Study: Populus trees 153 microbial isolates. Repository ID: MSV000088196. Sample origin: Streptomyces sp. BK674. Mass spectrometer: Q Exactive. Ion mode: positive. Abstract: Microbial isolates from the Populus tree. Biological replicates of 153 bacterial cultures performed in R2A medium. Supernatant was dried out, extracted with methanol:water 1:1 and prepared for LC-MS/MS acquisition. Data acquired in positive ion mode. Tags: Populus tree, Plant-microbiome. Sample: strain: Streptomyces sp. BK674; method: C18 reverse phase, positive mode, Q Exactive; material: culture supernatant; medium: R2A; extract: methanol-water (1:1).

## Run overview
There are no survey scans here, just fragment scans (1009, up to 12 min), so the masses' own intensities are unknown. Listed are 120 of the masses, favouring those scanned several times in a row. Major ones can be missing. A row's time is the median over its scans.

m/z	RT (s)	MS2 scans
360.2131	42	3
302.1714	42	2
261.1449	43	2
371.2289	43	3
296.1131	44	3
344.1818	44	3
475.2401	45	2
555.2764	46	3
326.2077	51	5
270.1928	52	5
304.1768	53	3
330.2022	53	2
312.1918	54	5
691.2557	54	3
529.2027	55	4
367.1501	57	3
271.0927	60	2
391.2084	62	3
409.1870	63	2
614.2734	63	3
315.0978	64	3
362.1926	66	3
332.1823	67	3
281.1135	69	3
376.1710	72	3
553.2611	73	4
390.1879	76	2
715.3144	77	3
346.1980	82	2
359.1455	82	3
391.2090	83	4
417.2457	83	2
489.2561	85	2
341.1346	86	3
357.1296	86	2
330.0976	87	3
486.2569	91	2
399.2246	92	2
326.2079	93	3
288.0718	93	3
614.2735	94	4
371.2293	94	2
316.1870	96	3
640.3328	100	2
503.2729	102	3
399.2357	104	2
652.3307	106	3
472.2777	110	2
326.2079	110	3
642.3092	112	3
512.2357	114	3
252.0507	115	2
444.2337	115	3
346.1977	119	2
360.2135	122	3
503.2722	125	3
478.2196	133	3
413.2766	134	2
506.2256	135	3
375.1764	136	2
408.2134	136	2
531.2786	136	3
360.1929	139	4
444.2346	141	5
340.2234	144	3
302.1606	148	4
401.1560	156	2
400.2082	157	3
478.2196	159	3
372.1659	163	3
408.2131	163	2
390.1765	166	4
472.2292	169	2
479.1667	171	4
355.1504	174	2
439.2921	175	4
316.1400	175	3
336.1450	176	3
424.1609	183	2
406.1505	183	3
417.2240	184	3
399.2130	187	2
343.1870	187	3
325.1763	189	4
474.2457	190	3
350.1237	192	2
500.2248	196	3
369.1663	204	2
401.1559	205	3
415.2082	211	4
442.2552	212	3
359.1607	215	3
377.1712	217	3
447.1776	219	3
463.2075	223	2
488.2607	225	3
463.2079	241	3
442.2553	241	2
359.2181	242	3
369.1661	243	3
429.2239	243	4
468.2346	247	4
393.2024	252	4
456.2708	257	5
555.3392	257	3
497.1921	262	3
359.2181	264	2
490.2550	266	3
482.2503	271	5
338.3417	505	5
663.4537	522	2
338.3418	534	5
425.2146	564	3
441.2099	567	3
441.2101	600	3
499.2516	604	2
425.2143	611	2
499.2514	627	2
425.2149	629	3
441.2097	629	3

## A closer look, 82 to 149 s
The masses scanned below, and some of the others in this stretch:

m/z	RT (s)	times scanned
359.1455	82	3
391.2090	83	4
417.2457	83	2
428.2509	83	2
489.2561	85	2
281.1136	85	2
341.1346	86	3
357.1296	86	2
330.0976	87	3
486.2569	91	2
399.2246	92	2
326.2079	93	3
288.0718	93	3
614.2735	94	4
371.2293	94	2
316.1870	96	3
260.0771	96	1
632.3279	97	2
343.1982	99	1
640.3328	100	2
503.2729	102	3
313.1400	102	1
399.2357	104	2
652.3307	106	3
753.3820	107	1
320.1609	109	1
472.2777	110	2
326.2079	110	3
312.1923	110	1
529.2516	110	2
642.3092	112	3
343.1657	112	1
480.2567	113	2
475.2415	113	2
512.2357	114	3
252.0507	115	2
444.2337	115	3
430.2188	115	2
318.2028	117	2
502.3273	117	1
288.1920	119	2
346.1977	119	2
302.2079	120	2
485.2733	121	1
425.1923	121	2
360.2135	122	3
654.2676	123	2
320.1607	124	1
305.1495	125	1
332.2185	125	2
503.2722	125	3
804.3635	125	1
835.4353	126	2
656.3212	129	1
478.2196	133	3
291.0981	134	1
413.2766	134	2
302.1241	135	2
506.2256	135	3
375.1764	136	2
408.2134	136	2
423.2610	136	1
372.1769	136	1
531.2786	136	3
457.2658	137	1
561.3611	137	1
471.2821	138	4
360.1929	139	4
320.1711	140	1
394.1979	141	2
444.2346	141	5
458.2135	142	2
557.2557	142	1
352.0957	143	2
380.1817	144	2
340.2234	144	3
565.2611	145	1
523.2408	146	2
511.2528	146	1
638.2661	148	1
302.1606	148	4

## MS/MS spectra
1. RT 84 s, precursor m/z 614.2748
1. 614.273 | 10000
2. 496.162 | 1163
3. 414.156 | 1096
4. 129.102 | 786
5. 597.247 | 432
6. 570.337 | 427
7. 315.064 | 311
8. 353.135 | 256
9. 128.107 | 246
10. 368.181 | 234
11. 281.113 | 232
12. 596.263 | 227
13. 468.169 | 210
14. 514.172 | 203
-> Precursor loses NH3 to 597.247. Low-mass fragments fit 128.107 C7H14NO+.

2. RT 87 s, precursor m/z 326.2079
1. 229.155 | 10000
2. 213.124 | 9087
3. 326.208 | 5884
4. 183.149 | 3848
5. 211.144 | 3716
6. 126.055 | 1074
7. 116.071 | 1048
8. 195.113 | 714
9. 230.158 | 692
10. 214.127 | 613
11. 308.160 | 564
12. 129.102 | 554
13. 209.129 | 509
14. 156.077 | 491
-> C16H28N3O4+; most likely C16H27N3O4 as [M+H]+. No structure assigned. Class: Polypeptides.
Peak assignments:
  326.208 C16H28N3O4+ precursor
  229.155 C11H21N2O3+ (loss of C5H7NO)
  213.124 C10H17N2O3+
  211.144 C11H19N2O2+
  209.129 C11H17N2O2+
  195.113 C10H15N2O2+
  183.149 C10H19N2O+
  156.077 C6H10N3O2+
  126.055 C6H8NO2+
  116.071 C5H10NO2+
Ranked candidates for C16H27N3O4 [M+H]+:
  Pro-Ile-Pro, CCC(C)C(NC(=O)C1CCCN1)C(=O)N1CCCC1C(=O)O (0.20)
  Pro-Pro-Ile, CCC(C)C(NC(=O)C1CCCN1C(=O)C1CCCN1)C(=O)O (0.11)
  Pro-Leu-Pro, CC(C)CC(NC(=O)C1CCCN1)C(=O)N1CCCC1C(=O)O (0.08)
  Pro-Pro-Leu, CC(C)CC(NC(=O)C1CCCN1C(=O)C1CCCN1)C(=O)O (0.05)
  something else (0.56)

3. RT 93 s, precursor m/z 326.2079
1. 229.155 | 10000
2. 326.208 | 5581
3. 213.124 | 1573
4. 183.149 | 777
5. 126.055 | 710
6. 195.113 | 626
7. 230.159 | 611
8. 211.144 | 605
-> C16H28N3O4+; most likely C16H27N3O4 as [M+H]+. No structure assigned. Class: Polypeptides.
Peak assignments:
  326.208 C16H28N3O4+ precursor
  229.155 C11H21N2O3+ (loss of C5H7NO)
  213.124 C10H17N2O3+
  211.144 C11H19N2O2+
  195.113 C10H15N2O2+
  183.149 C10H19N2O+
  126.055 C6H8NO2+
Ranked candidates for C16H27N3O4 [M+H]+:
  Pro-Ile-Pro, CCC(C)C(NC(=O)C1CCCN1)C(=O)N1CCCC1C(=O)O (0.20)
  Pro-Pro-Ile, CCC(C)C(NC(=O)C1CCCN1C(=O)C1CCCN1)C(=O)O (0.11)
  Pro-Leu-Pro, CC(C)CC(NC(=O)C1CCCN1)C(=O)N1CCCC1C(=O)O (0.08)
  Pro-Pro-Leu, CC(C)CC(NC(=O)C1CCCN1C(=O)C1CCCN1)C(=O)O (0.05)
  something else (0.56)

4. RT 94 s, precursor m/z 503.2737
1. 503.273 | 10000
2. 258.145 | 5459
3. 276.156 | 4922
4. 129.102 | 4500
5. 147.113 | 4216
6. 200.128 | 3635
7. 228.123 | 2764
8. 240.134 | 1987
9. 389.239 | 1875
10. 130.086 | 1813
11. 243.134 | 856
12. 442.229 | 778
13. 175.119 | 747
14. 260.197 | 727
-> C22H39N4O9+; most likely C22H38N4O9 as [M+H]+. No structure assigned.
Peak assignments:
  503.273 C22H39N4O9+ precursor
  389.239 C17H33N4O6+
  276.156 C11H22N3O5+
  260.197 C12H26N3O3+
  258.145 C11H20N3O4+
  243.134 C11H19N2O4+
  240.134 C11H18N3O3+
  228.123 C11H18NO4+
  200.128 C10H18NO3+
  175.119 C6H15N4O2+
  147.113 C6H15N2O2+
  130.086 C6H12NO2+

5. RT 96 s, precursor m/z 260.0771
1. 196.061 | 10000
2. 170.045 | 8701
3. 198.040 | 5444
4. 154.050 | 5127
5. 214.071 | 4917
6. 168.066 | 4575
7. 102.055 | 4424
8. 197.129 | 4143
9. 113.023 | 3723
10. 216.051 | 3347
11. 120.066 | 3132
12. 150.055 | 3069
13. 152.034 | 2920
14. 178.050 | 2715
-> The ion is C10H14NO7+. Class: Carboxylic acids and derivatives.
Peak assignments:
  216.051 C8H10NO6+ (loss of C2H4O)
  214.071 C9H12NO5+ (loss of CH2O2)
  198.040 C8H8NO5+ (loss of C2H6O2)
  196.061 C9H10NO4+ (loss of CH2O2 + H2O)
  178.050 C9H8NO3+
  170.045 C7H8NO4+ (loss of C3H6O3)
  168.066 C8H10NO3+ (loss of C2H4O4)
  154.050 C7H8NO3+
  152.034 C7H6NO3+
  150.055 C8H8NO2+
  113.023 C5H5O3+
  102.055 C4H8NO2+

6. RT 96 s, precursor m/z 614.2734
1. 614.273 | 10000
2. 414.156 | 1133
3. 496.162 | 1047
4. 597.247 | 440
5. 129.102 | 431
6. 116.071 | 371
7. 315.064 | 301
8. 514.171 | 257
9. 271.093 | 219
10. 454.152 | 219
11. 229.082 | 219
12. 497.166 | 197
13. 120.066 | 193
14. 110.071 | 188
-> Precursor loses NH3 to 597.247. Low-mass fragments fit 116.071 C5H10NO2+, 110.071 C5H8N3+. Possible markers: 110.071 (histidine immonium). Ranked ion formulas (unconfirmed): C32H36N7O6+ 0.13.

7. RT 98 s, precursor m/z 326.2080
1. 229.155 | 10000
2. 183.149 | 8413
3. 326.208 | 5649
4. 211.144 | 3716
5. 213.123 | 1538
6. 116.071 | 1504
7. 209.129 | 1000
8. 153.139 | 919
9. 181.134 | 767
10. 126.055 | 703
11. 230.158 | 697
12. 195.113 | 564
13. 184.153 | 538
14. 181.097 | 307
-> C16H28N3O4+; most likely C16H27N3O4 as [M+H]+. No structure assigned. Class: Polypeptides.
Peak assignments:
  326.208 C16H28N3O4+ precursor
  229.155 C11H21N2O3+ (loss of C5H7NO)
  213.123 C10H17N2O3+
  211.144 C11H19N2O2+
  209.129 C11H17N2O2+
  195.113 C10H15N2O2+
  183.149 C10H19N2O+
  181.134 C10H17N2O+
  153.139 C9H17N2+
  126.055 C6H8NO2+
  116.071 C5H10NO2+
Ranked candidates for C16H27N3O4 [M+H]+:
  Pro-Ile-Pro, CCC(C)C(NC(=O)C1CCCN1)C(=O)N1CCCC1C(=O)O (0.20)
  Pro-Pro-Ile, CCC(C)C(NC(=O)C1CCCN1C(=O)C1CCCN1)C(=O)O (0.11)
  Pro-Leu-Pro, CC(C)CC(NC(=O)C1CCCN1)C(=O)N1CCCC1C(=O)O (0.08)
  Pro-Pro-Leu, CC(C)CC(NC(=O)C1CCCN1C(=O)C1CCCN1)C(=O)O (0.05)
  something else (0.56)

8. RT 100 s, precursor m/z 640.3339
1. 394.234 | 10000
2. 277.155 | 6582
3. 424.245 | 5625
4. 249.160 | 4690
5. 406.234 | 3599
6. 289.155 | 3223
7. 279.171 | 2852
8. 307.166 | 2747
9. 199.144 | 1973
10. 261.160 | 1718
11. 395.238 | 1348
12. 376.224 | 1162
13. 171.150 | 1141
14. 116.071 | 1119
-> Low-mass fragments fit 171.150 C9H19N2O+, 116.071 C5H10NO2+. Ranked ion formulas (unconfirmed): C33H46N5O8+ 0.11.

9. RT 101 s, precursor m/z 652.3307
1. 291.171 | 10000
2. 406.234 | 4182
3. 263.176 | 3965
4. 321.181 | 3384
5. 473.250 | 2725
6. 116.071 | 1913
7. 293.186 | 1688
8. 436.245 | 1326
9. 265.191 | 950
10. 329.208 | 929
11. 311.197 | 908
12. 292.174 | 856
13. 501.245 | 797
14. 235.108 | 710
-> C29H46N7O10+; most likely C29H45N7O10 as [M+H]+. No structure assigned. This scan alone may not settle the call.
Peak assignments:
  436.245 C22H34N3O6+
  406.234 C21H32N3O5+
  311.197 C16H27N2O4+
  293.186 C16H25N2O3+
  291.171 C16H23N2O3+
  265.191 C15H25N2O2+
  263.176 C15H23N2O2+
  235.108 C12H15N2O3+
  116.071 C5H10NO2+

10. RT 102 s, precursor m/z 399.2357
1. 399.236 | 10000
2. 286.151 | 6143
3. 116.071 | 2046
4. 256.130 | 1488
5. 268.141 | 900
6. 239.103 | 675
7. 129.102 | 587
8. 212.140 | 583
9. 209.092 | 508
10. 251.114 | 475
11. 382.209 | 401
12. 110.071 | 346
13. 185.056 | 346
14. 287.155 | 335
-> Best ion formula, uncertain: C17H31N6O5+.
Peak assignments:
  399.236 C17H31N6O5+ precursor
  382.209 C17H28N5O5+ (loss of NH3)
  286.151 C11H20N5O4+
  268.141 C11H18N5O3+
  256.130 C11H18N3O4+
  251.114 C11H15N4O3+
  239.103 C11H15N2O4+
  212.140 C10H18N3O2+
  209.092 C10H13N2O3+
  185.056 C7H9N2O4+
  116.071 C5H10NO2+
  110.071 C5H8N3+

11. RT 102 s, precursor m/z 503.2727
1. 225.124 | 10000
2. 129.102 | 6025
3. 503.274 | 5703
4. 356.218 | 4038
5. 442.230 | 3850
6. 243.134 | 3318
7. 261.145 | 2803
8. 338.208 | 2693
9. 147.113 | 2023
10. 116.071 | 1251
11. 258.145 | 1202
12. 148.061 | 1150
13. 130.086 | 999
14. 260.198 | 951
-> Best ion formula, uncertain: C22H39N4O9+.
Peak assignments:
  503.274 C22H39N4O9+ precursor
  442.230 C21H34N2O8+•
  356.218 C17H30N3O5+
  338.208 C17H28N3O4+
  261.145 C11H21N2O5+
  260.198 C12H26N3O3+
  258.145 C11H20N3O4+
  243.134 C11H19N2O4+
  225.124 C11H17N2O3+
  148.061 C5H10NO4+
  147.113 C6H15N2O2+
  130.086 C6H12NO2+
  116.071 C5H10NO2+

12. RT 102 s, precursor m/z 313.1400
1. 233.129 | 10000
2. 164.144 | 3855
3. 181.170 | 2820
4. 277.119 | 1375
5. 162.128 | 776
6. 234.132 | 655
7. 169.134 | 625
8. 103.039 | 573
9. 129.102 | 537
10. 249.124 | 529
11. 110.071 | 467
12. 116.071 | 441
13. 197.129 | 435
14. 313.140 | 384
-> Best ion formula, uncertain: C14H21N2O6+. This spectrum alone may not be enough to confirm it.
Peak assignments:
  313.140 C14H21N2O6+ precursor
  277.119 C14H17N2O4+ (loss of 2 H2O)
  249.124 C13H17N2O3+ (loss of CH2O2 + H2O)
  233.129 C13H17N2O2+ (loss of CH4O4)
  197.129 C10H17N2O2+
  181.170 C11H21N2+
  169.134 C9H17N2O+
  164.144 C11H18N+
  162.128 C11H16N+
  116.071 C5H10NO2+
  103.039 C4H7O3+

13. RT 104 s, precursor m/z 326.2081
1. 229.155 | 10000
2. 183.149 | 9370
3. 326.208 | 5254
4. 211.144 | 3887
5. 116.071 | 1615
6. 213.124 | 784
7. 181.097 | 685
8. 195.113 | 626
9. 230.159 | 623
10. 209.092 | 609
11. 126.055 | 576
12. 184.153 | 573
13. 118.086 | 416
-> C16H28N3O4+; most likely C16H27N3O4 as [M+H]+. No structure assigned. Class: Polypeptides.
Peak assignments:
  326.208 C16H28N3O4+ precursor
  229.155 C11H21N2O3+ (loss of C5H7NO)
  213.124 C10H17N2O3+
  211.144 C11H19N2O2+
  209.092 C10H13N2O3+
  195.113 C10H15N2O2+
  183.149 C10H19N2O+
  181.097 C9H13N2O2+
  126.055 C6H8NO2+
  118.086 C5H12NO2+
  116.071 C5H10NO2+
Ranked candidates for C16H27N3O4 [M+H]+:
  Pro-Ile-Pro, CCC(C)C(NC(=O)C1CCCN1)C(=O)N1CCCC1C(=O)O (0.20)
  Pro-Pro-Ile, CCC(C)C(NC(=O)C1CCCN1C(=O)C1CCCN1)C(=O)O (0.11)
  Pro-Leu-Pro, CC(C)CC(NC(=O)C1CCCN1)C(=O)N1CCCC1C(=O)O (0.08)
  Pro-Pro-Leu, CC(C)CC(NC(=O)C1CCCN1C(=O)C1CCCN1)C(=O)O (0.05)
  something else (0.56)

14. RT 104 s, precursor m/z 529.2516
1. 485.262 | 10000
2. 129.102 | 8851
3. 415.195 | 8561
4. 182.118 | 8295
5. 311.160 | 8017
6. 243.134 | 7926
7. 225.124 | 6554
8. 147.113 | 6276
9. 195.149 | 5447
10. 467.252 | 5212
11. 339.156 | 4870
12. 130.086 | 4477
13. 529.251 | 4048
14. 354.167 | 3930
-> Precursor loses CO2 to 485.262. Low-mass fragments fit 147.113 C6H15N2O2+, 130.086 C6H12NO2+. Ranked ion formulas (unconfirmed): C23H37N4O10+ 0.12.

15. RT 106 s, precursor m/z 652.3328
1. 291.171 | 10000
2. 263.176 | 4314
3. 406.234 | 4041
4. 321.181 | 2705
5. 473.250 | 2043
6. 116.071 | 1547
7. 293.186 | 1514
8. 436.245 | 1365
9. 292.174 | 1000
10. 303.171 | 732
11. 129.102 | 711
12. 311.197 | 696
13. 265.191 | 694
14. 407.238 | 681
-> Best ion formula, uncertain: C29H46N7O10+. This scan alone may not settle the call.
Peak assignments:
  436.245 C22H34N3O6+
  406.234 C21H32N3O5+
  303.171 C17H23N2O3+
  293.186 C16H25N2O3+
  291.171 C16H23N2O3+
  265.191 C15H25N2O2+
  263.176 C15H23N2O2+
  116.071 C5H10NO2+

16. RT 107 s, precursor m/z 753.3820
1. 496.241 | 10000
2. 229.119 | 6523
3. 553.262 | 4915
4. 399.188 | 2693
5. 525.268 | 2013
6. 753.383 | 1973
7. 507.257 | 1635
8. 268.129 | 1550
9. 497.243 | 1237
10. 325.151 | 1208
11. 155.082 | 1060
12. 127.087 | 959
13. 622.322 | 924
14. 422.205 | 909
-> Low-mass fragments fit 155.082 C7H11N2O2+, 127.087 C6H11N2O+. Ranked ion formulas (unconfirmed): C38H53N6O10+ 0.26.

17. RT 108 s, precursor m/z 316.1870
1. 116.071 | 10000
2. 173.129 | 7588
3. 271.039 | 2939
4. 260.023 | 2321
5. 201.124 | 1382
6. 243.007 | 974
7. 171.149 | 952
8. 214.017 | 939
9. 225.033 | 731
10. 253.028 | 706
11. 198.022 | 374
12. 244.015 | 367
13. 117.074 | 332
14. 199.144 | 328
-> Tentatively Leu-Ser-Pro, CC(C)CC(N)C(=O)NC(CO)C(=O)N1CCCC1C(=O)O or a related isomer (C14H25N3O5, [M+H]+). Class: Carboxylic acids and derivatives. This scan alone may not settle the call.
Peak assignments:
  201.124 C9H17N2O3+
  173.129 C8H17N2O2+
  171.149 C9H19N2O+
  116.071 C5H10NO2+

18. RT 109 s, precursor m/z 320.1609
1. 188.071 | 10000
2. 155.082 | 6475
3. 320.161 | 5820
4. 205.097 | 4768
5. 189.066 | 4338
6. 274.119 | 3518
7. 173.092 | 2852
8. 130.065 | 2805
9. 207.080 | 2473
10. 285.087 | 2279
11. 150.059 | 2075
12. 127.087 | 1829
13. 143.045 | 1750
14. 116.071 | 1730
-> Best ion formula, uncertain: C16H22N3O4+.
Peak assignments:
  320.161 C16H22N3O4+ precursor
  274.119 C14H16N3O3+ (loss of C2H6O)
  207.080 C15H11O+
  205.097 C11H13N2O2+
  189.066 C10H9N2O2+
  188.071 C11H10NO2+
  173.092 C7H13N2O3+
  155.082 C7H11N2O2+
  143.045 C5H7N2O3+
  130.065 C9H8N+
  127.087 C6H11N2O+
  116.071 C5H10NO2+
Ranked candidates for C16H21N3O4 [M+H]+:
  Pro-Gly-Phe, O=C(CNC(=O)C1CCCN1)NC(Cc1ccccc1)C(=O)O (0.13)
  something else (0.87)

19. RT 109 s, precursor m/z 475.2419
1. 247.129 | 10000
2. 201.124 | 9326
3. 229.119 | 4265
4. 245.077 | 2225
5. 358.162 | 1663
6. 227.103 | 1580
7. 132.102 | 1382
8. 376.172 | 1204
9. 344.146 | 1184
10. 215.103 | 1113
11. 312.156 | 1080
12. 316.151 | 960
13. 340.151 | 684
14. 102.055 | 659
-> Best ion formula, uncertain: C20H35N4O9+. This scan alone may not settle the call.
Peak assignments:
  376.172 C15H26N3O8+ (loss of C5H9NO)
  358.162 C15H24N3O7+
  344.146 C14H22N3O7+
  340.151 C15H22N3O6+
  316.151 C13H22N3O6+
  312.156 C14H22N3O5+
  247.129 C10H19N2O5+
  245.077 C9H13N2O6+
  229.119 C10H17N2O4+
  227.103 C10H15N2O4+
  215.103 C9H15N2O4+
  201.124 C9H17N2O3+
  132.102 C6H14NO2+
  102.055 C4H8NO2+

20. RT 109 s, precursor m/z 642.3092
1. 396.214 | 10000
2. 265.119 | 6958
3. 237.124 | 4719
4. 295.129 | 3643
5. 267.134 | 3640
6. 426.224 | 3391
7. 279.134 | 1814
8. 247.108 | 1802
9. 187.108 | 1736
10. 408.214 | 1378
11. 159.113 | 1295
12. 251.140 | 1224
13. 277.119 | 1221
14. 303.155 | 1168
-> Low-mass fragments fit 159.113 C7H15N2O2+.

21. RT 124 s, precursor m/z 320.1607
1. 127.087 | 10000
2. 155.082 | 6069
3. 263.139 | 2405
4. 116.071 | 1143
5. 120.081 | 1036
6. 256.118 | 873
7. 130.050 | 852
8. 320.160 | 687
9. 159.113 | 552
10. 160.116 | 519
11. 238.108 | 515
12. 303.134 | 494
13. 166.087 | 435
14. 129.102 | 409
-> The ion is C16H22N3O4+. Class: Polypeptides.
Peak assignments:
  320.160 C16H22N3O4+ precursor
  303.134 C16H19N2O4+ (loss of NH3)
  263.139 C14H19N2O3+ (loss of C2H3NO)
  238.108 C12H16NO4+ (loss of C4H6N2)
  166.087 C9H12NO2+
  159.113 C7H15N2O2+
  155.082 C7H11N2O2+
  130.050 C5H8NO3+
  127.087 C6H11N2O+
  116.071 C5H10NO2+

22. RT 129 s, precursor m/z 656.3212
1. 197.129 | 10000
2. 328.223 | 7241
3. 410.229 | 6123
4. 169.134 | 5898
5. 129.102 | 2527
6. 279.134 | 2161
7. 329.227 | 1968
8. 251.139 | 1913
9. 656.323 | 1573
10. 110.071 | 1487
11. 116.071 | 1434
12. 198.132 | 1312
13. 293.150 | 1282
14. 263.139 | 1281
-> Low-mass fragments fit 169.134 C9H17N2O+, 116.071 C5H10NO2+, 110.071 C5H8N3+.

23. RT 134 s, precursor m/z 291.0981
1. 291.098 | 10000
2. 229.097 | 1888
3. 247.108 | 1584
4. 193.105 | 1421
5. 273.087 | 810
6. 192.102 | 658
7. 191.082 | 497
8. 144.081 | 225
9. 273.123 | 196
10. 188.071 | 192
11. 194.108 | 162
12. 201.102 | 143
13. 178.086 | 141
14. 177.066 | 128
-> C14H15N2O5+; most likely C14H14N2O5 as [M+H]+. No structure assigned.
Peak assignments:
  291.098 C14H15N2O5+ precursor
  273.087 C14H13N2O4+ (loss of H2O)
  247.108 C13H15N2O3+ (loss of CO2)
  229.097 C13H13N2O2+ (loss of CH2O3)
  201.102 C12H13N2O+ (loss of C2H2O4)
  192.102 C11H14NO2+ (loss of C3HNO3)
  191.082 C10H11N2O2+
  188.071 C11H10NO2+
  178.086 C10H12NO2+
  177.066 C9H9N2O2+
  144.081 C10H10N+

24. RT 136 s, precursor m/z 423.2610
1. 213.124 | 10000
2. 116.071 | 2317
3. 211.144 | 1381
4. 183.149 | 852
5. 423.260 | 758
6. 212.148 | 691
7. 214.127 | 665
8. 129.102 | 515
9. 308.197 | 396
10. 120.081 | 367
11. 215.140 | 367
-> C21H35N4O5+; most likely C21H34N4O5 as [M+H]+. No structure assigned. Class: Polypeptides.
Peak assignments:
  423.260 C21H35N4O5+ precursor
  213.124 C10H17N2O3+
  211.144 C11H19N2O2+
  183.149 C10H19N2O+
  116.071 C5H10NO2+

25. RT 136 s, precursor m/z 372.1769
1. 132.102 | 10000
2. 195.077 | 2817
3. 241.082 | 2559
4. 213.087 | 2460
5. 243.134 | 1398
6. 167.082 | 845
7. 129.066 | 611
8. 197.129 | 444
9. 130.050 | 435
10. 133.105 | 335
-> C16H26N3O7+; most likely C16H25N3O7 as [M+H]+. No structure assigned.
Peak assignments:
  243.134 C11H19N2O4+
  241.082 C10H13N2O5+
  213.087 C9H13N2O4+
  197.129 C10H17N2O2+
  195.077 C9H11N2O3+
  167.082 C8H11N2O2+
  132.102 C6H14NO2+
  130.050 C5H8NO3+
  129.066 C5H9N2O2+
Ranked candidates:
  Glu-Glu-Ile, CCC(C)C(NC(=O)C(CCC(=O)O)NC(=O)C(N)CCC(=O)O)C(=O)O as [M+H-H2O]+ (0.05)
  Glu-Glu-Leu, CC(C)CC(NC(=O)C(CCC(=O)O)NC(=O)C(N)CCC(=O)O)C(=O)O as [M+H-H2O]+ (0.04)
  CCC(C)C(NC(=O)C(CCC(=O)O)NC(=O)C1CCC(=O)N1)C(=O)O as [M+H]+ (in silico) (0.04)
  something else (0.87)

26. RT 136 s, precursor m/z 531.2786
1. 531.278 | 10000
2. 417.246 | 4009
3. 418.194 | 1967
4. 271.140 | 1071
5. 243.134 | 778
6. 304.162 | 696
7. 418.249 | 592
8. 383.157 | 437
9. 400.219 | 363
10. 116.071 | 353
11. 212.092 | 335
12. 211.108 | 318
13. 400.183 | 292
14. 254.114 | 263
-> Low-mass fragments fit 116.071 C5H10NO2+.

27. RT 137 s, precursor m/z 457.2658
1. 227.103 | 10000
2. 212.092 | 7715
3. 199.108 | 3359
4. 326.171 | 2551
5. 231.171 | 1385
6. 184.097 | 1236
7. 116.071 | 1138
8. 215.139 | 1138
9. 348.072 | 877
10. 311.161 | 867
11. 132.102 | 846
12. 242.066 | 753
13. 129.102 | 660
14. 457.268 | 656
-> C21H37N4O7+; most likely C21H36N4O7 as [M+H]+. No structure assigned.
Peak assignments:
  457.268 C21H37N4O7+ precursor
  326.171 C15H24N3O5+
  311.161 C15H23N2O5+
  242.066 C10H12NO6+
  231.171 C11H23N2O3+
  227.103 C10H15N2O4+
  215.139 C10H19N2O3+
  212.092 C10H14NO4+
  199.108 C9H15N2O3+
  184.097 C9H14NO3+
  132.102 C6H14NO2+
  116.071 C5H10NO2+

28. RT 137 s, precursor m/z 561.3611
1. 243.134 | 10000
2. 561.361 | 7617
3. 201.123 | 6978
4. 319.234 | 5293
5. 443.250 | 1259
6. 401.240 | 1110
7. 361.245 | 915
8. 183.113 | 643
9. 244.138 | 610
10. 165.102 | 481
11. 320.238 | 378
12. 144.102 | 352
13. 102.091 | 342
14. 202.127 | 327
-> Putatively deferoxamine (C25H48N6O8, [M+H]+): CC(=O)N(O)CCCCCNC(=O)CCC(=O)N(O)CCCCCNC(=O)CCC(=O)N(O)CCCCCN A positional isomer or stereoisomer could give the same spectrum. Belongs to Carboxylic acids and derivatives.
Peak assignments:
  561.361 C25H49N6O8+ precursor
  443.250 C20H35N4O7+
  401.240 C18H33N4O6+
  361.245 C16H33N4O5+
  319.234 C14H31N4O4+ from *N(O)CCCCCNC(=O)CCC(=O)N(O)CCCCCN
  243.134 C11H19N2O4+ from *C(=O)CCC(=O)NCCCCCN(O)C(C)=O
  201.123 C9H17N2O3+
  183.113 C9H15N2O2+
  165.102 C9H13N2O+
  144.102 C7H14NO2+ from *CCCCCN(O)C(C)=O
  102.091 C5H12NO+

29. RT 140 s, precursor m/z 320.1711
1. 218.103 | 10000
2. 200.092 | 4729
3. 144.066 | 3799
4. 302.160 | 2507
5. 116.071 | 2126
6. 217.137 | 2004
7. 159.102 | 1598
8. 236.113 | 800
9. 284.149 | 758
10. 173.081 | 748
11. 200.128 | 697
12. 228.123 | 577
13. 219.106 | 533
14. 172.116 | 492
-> C14H26NO7+; most likely C14H25NO7 as [M+H]+. No structure assigned. Class: Carboxylic acids and derivatives.
Peak assignments:
  302.160 C14H24NO6+ (loss of H2O)
  284.149 C14H22NO5+ (loss of 2 H2O)
  236.113 C9H18NO6+ (loss of C5H8O)
  228.123 C11H18NO4+ (loss of C3H8O3)
  218.103 C9H16NO5+
  200.128 C10H18NO3+
  200.092 C9H14NO4+
  173.081 C8H13O4+
  159.102 C8H15O3+
  144.066 C6H10NO3+
  116.071 C5H10NO2+

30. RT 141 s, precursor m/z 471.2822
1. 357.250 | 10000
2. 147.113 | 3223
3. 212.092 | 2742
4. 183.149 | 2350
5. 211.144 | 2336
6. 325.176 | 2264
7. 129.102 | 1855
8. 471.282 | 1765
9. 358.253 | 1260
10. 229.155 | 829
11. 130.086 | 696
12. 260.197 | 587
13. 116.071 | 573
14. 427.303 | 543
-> C22H39N4O7+; most likely C22H38N4O7 as [M+H]+. No structure assigned.
Peak assignments:
  471.282 C22H39N4O7+ precursor
  357.250 C17H33N4O4+
  325.176 C16H25N2O5+
  260.197 C12H26N3O3+
  229.155 C11H21N2O3+
  212.092 C10H14NO4+
  211.144 C11H19N2O2+
  183.149 C10H19N2O+
  147.113 C6H15N2O2+
  130.086 C6H12NO2+
  116.071 C5H10NO2+

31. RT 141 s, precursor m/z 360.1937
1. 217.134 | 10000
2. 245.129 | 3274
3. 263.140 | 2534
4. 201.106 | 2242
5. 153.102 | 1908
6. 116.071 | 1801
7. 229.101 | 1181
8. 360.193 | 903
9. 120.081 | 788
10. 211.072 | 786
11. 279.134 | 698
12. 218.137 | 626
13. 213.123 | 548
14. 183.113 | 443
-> Best ion formula, uncertain: C16H30N3O4S+. This scan alone may not settle the call.
Peak assignments:
  360.193 C16H30N3O4S+ precursor
  263.140 C14H19N2O3+
  245.129 C14H17N2O2+
  229.101 C10H17N2O2S+
  217.134 C13H17N2O+
  213.123 C10H17N2O3+
  211.072 C9H11N2O4+
  201.106 C9H17N2OS+
  183.113 C9H15N2O2+
  153.102 C8H13N2O+
  116.071 C5H10NO2+

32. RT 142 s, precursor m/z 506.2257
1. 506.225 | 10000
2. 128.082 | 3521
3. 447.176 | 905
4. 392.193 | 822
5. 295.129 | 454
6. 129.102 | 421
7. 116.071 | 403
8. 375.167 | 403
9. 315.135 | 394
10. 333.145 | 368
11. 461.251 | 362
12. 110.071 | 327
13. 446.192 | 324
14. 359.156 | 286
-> C23H32N5O8+; most likely C23H31N5O8 as [M+H]+. No structure assigned.
Peak assignments:
  506.225 C23H32N5O8+ precursor
  447.176 C22H27N2O8+ (loss of CH5N3)
  446.192 C22H28N3O7+ (loss of CH4N2O)
  392.193 C18H26N5O5+
  375.167 C18H23N4O5+
  359.156 C14H23N4O7+
  333.145 C17H21N2O5+
  315.135 C17H19N2O4+
  295.129 C14H19N2O5+
  128.082 C5H10N3O+
  116.071 C5H10NO2+
  110.071 C5H8N3+

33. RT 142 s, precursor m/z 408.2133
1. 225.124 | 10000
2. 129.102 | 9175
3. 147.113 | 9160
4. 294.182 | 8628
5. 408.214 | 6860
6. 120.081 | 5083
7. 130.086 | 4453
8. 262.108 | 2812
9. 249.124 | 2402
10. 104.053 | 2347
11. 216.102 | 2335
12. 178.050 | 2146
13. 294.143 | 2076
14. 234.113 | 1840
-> C20H30N3O6+; most likely C20H29N3O6 as [M+H]+. No structure assigned. Class: Carboxylic acids and derivatives.
Peak assignments:
  408.214 C20H30N3O6+ precursor
  294.182 C15H24N3O3+
  262.108 C14H16NO4+
  249.124 C13H17N2O3+
  234.113 C13H16NO3+
  225.124 C11H17N2O3+
  216.102 C13H14NO2+
  178.050 C9H8NO3+
  147.113 C6H15N2O2+
  130.086 C6H12NO2+

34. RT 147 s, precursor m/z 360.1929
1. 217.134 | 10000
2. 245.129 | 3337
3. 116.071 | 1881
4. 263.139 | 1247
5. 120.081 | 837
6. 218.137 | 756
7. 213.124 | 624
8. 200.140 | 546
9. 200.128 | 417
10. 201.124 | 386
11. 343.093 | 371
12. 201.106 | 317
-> Reads as calcium adduct ion (CaC15H32N2O5+).

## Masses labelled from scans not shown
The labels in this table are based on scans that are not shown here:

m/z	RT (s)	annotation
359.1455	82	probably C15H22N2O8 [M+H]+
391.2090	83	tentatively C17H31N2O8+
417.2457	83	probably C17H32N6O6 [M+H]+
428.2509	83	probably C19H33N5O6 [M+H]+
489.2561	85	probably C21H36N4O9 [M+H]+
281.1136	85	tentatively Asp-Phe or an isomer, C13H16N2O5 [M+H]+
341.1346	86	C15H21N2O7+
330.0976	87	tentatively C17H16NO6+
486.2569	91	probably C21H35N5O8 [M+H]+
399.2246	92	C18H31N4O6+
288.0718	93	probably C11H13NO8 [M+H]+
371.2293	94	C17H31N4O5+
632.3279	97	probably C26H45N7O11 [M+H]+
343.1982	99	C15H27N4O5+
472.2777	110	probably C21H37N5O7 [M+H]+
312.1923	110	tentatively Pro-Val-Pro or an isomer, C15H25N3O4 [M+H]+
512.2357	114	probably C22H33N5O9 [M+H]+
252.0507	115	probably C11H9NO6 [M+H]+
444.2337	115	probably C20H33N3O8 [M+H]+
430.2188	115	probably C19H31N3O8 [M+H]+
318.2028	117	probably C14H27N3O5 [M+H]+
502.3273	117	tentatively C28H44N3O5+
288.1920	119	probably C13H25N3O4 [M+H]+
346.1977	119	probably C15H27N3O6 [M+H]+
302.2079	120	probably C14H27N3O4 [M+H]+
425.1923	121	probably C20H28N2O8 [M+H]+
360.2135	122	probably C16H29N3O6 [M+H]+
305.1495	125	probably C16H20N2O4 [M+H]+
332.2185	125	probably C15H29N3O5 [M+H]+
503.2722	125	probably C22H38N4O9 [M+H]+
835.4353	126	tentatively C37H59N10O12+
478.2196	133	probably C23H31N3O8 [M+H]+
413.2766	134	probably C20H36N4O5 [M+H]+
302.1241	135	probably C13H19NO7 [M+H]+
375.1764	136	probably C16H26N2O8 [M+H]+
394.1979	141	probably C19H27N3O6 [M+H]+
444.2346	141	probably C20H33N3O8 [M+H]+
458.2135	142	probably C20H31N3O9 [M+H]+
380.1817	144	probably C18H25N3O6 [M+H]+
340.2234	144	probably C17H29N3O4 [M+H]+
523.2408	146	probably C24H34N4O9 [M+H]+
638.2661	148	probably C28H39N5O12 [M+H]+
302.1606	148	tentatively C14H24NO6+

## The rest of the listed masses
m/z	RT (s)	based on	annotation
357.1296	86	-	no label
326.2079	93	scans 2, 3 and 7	probably C16H27N3O4 [M+H]+
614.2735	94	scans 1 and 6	no label
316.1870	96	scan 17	tentatively Leu-Ser-Pro or an isomer, C14H25N3O5 [M+H]+
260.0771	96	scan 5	C10H14NO7+
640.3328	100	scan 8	no label
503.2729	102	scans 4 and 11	probably C22H38N4O9 [M+H]+
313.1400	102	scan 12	tentatively C14H21N2O6+
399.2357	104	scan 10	tentatively C17H31N6O5+
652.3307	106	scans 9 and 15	probably C29H45N7O10 [M+H]+
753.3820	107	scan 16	no label
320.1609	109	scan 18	tentatively C16H22N3O4+
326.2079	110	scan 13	probably C16H27N3O4 [M+H]+
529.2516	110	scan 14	no label
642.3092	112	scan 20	no label
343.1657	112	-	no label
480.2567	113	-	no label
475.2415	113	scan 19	tentatively C20H35N4O9+
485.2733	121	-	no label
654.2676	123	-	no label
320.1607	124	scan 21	C16H22N3O4+
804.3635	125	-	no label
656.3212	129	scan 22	no label
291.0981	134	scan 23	probably C14H14N2O5 [M+H]+
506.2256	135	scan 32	probably C23H31N5O8 [M+H]+
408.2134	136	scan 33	probably C20H29N3O6 [M+H]+
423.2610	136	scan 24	probably C21H34N4O5 [M+H]+
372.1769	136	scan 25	probably C16H25N3O7 [M+H]+
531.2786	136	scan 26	no label
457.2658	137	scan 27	probably C21H36N4O7 [M+H]+
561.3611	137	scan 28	putatively deferoxamine, C25H48N6O8 [M+H]+
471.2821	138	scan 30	probably C22H38N4O7 [M+H]+
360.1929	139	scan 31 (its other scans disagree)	tentatively C16H30N3O4S+
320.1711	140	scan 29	probably C14H25NO7 [M+H]+
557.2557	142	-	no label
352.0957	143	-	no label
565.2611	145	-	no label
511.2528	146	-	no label